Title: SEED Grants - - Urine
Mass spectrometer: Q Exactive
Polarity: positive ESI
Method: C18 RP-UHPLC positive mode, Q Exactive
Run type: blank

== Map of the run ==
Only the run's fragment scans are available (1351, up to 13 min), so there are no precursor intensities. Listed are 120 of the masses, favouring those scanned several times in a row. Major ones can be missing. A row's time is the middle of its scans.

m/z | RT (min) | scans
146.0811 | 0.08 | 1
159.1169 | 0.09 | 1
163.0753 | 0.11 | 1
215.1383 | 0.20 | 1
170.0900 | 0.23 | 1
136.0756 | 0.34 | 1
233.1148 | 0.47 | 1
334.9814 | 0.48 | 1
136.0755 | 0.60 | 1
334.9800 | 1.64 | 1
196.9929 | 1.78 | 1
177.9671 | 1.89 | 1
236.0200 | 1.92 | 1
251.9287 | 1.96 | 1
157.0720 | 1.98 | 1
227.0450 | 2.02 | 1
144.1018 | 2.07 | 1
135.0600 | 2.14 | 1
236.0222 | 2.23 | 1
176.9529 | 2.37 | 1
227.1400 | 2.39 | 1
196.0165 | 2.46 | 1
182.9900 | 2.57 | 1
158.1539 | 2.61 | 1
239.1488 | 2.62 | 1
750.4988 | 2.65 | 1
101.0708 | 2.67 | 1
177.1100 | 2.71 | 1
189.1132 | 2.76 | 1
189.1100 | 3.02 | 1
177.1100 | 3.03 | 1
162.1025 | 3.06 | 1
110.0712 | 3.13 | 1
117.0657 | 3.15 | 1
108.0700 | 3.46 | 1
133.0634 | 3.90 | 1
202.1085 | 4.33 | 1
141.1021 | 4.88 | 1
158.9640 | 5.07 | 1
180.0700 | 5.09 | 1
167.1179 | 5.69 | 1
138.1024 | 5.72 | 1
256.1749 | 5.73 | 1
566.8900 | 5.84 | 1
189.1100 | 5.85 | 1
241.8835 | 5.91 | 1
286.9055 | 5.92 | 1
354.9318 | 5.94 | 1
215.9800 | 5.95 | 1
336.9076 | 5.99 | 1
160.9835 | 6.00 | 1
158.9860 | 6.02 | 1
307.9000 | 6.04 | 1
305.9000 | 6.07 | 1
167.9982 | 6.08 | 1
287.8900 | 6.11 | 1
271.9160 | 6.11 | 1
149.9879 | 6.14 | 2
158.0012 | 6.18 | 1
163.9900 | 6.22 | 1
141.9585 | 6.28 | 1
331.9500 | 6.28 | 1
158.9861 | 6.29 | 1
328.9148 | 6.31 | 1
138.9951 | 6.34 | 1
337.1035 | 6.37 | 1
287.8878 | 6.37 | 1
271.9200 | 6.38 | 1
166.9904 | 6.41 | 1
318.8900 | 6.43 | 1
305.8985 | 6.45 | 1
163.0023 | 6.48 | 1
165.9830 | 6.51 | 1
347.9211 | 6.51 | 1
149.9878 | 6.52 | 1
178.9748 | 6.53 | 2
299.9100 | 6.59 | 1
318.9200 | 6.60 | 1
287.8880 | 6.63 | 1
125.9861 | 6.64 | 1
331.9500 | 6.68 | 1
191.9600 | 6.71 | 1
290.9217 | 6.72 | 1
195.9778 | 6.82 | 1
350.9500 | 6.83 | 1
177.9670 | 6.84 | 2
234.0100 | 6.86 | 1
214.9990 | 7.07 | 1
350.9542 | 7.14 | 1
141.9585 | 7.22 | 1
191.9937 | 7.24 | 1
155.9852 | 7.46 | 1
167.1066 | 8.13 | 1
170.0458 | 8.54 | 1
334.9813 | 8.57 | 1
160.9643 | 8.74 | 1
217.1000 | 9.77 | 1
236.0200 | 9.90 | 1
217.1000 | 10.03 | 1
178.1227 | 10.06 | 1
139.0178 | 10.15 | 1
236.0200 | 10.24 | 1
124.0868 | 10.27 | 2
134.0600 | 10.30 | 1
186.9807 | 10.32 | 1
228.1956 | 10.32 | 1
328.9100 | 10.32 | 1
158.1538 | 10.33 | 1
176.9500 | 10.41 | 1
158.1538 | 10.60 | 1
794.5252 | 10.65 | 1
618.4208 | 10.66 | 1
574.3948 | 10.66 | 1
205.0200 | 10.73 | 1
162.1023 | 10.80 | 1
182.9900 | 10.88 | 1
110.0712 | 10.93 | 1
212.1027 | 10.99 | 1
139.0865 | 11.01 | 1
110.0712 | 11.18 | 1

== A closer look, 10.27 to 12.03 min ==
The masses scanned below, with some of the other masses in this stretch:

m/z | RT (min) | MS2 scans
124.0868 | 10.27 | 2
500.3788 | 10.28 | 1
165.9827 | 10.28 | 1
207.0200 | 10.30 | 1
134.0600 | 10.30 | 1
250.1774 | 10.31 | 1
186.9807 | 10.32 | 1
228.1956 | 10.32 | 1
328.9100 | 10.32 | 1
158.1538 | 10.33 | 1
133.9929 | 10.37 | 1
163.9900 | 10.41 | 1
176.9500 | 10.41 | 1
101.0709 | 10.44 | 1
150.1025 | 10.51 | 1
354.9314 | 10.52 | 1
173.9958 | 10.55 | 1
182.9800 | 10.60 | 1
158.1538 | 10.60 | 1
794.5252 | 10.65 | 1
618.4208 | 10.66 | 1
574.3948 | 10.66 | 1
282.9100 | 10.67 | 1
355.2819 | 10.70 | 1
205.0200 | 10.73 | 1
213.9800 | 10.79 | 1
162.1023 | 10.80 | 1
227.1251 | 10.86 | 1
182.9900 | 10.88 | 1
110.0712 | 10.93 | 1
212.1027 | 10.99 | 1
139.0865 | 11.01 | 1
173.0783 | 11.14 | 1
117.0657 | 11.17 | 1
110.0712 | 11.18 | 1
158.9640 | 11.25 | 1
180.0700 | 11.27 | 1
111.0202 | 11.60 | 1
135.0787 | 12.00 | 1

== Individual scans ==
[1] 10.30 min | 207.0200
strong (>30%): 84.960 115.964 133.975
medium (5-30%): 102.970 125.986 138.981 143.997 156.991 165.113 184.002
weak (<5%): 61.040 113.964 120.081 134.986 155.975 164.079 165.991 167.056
Likely inorganic or metal-containing ion.

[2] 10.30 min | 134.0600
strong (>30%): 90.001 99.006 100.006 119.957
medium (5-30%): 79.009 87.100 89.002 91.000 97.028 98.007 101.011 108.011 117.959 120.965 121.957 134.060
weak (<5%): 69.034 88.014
Best ion formula, uncertain: C8H8NO+. Possibly formed in the source. Much of the strong signal is not assigned to this ion.

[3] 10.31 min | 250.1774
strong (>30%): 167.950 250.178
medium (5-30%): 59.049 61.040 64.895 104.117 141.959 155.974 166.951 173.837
The ion is C13H25NNaO2+. Another ion of the same compound would help confirm this.

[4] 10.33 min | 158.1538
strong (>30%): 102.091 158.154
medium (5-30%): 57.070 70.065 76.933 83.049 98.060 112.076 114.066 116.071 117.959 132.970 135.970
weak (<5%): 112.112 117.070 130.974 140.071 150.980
Likely formula C9H19NO ([M+H]+, ion C9H20NO+).

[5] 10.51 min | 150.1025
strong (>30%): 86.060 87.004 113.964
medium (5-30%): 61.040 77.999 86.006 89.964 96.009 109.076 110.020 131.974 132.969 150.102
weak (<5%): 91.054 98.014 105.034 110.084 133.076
Best ion formula, uncertain: C8H12N3+. The call may need more than this one scan. Much of the strong signal is not assigned to this ion.

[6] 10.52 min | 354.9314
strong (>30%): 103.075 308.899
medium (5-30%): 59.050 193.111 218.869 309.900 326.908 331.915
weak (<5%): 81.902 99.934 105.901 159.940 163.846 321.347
Likely inorganic or metal-containing ion.

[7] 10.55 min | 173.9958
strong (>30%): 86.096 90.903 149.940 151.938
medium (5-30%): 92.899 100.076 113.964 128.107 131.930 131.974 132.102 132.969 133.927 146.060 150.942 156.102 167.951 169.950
No confident formula. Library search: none.

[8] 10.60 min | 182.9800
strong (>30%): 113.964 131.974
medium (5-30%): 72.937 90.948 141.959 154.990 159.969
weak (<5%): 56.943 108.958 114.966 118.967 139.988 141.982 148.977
Likely inorganic or metal-containing ion.

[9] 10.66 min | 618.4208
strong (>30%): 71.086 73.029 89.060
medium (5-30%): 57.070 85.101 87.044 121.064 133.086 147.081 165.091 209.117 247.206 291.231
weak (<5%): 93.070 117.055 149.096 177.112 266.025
Best ion formula, uncertain: C32H60NO10+.
Peak formulas, by exact mass: 57.070 C4H9+; 71.086 C5H11+; 73.029 C3H5O2+; 85.101 C6H13+; 87.044 C4H7O2+; 89.060 C4H9O2+; 121.064 C8H9O+; 133.086 C6H13O3+; 147.081 C10H11O+; 165.091 C10H13O2+; 177.112 C8H17O4+; 209.117 C12H17O3+; 247.206 C17H27O+; 291.231 C19H31O2+
Candidates for C32H56O10 [M+NH4]+, with the chance of each: CCCCCCCCCc1ccc(OCCOCCOCCOCCOCCOCCOCCOCCOC=O)cc1 (in silico): 10%; CCCCCCCCCc1ccc(OCCOCCOCCOCCOCCOCCOCCOCCC(=O)O)cc1: 4%; other: 86%

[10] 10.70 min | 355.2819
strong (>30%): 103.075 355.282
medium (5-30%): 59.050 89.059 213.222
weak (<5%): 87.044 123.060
By mass alone: 103.075 C5H11O2+, 89.059 C4H9O2+, 87.044 C4H7O2+, 59.050 C3H7O+. Formula candidates: C19H40NaO4+, score 0.08. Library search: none.

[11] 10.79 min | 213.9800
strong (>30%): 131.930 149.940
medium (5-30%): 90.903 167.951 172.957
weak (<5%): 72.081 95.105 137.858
Likely inorganic or metal-containing ion.

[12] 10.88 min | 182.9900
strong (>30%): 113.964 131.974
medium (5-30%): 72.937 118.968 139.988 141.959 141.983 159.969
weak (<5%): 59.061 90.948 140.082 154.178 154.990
Likely inorganic or metal-containing ion.

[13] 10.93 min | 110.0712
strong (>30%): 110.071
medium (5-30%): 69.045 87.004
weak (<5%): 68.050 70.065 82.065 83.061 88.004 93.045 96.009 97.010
The ion is C5H8N3+.
Peak formulas, by exact mass: 68.050 C4H6N+ loss of CH2N2; 69.045 C3H5N2+ loss of C2H3N; 70.065 C4H8N+ loss of CN2; 83.061 C4H7N2+ loss of HCN; 93.045 C5H5N2+ loss of NH3; 110.071 C5H8N3+ (precursor)

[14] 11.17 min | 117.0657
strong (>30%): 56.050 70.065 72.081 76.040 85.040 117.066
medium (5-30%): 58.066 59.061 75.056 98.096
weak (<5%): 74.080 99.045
The ion is C4H9N2O2+.
Peak formulas, by exact mass: 56.050 C3H6N+ loss of CH3NO2; 58.066 C3H8N+ loss of CHNO2; 59.061 C2H7N2+ loss of C2H2O2; 75.056 C2H7N2O+ loss of C2H2O; 76.040 C2H6NO2+ loss of C2H3N; 85.040 C3H5N2O+ loss of CH4O; 117.066 C4H9N2O2+ (precursor)

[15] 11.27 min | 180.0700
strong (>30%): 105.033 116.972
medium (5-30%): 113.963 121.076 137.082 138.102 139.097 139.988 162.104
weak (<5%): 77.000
By mass alone: 121.076 C7H9N2+. No confident formula. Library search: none.

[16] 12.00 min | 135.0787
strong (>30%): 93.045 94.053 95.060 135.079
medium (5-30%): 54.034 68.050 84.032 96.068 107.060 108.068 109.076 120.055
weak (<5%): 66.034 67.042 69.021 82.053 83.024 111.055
Precursor loses HCN to 108.068. By mass alone: 120.055 C6H6N3+, 107.060 C6H7N2+, 95.060 C5H7N2+, 93.045 C5H5N2+, 68.050 C4H6N+. No confident formula. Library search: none.

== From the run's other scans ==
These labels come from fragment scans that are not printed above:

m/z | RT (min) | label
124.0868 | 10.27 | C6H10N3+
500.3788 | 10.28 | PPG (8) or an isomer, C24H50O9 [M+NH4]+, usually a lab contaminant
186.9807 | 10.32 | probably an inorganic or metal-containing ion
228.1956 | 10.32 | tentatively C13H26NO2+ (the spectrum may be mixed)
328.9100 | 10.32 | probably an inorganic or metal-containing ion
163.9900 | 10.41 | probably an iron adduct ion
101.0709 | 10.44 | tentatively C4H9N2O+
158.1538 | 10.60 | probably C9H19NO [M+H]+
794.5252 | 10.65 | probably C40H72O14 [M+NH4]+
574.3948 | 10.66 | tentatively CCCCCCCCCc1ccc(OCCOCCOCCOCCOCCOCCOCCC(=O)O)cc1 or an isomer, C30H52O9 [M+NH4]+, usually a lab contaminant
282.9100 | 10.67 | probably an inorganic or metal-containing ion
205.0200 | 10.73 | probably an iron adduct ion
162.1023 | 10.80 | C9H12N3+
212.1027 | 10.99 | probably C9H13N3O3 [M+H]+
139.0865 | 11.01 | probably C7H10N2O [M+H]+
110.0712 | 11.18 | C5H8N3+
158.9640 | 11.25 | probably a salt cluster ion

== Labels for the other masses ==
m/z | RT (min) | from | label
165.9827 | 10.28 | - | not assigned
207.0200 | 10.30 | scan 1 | probably an inorganic or metal-containing ion
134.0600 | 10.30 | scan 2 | tentatively C8H8NO+ (the spectrum may be mixed)
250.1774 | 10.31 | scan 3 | probably C13H25NNaO2+
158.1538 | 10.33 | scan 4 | probably C9H19NO [M+H]+
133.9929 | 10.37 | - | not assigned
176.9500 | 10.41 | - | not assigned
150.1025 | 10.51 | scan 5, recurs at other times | tentatively C8H12N3+ (the spectrum may be mixed) (perhaps background, or a peak's tail)
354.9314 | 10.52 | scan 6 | probably an inorganic or metal-containing ion
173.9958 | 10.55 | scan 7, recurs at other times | not assigned (perhaps background, or a peak's tail)
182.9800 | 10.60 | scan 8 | probably an inorganic or metal-containing ion
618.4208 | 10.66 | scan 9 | tentatively C32H60NO10+
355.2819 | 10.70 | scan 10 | not assigned
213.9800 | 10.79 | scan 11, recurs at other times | probably an inorganic or metal-containing ion (perhaps background, or a peak's tail)
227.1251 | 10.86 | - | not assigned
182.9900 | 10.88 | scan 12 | probably an inorganic or metal-containing ion
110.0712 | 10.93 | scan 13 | C5H8N3+
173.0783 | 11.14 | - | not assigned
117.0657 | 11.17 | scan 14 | C4H9N2O2+
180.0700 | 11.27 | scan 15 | not assigned
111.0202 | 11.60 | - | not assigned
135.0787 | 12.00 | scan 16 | not assigned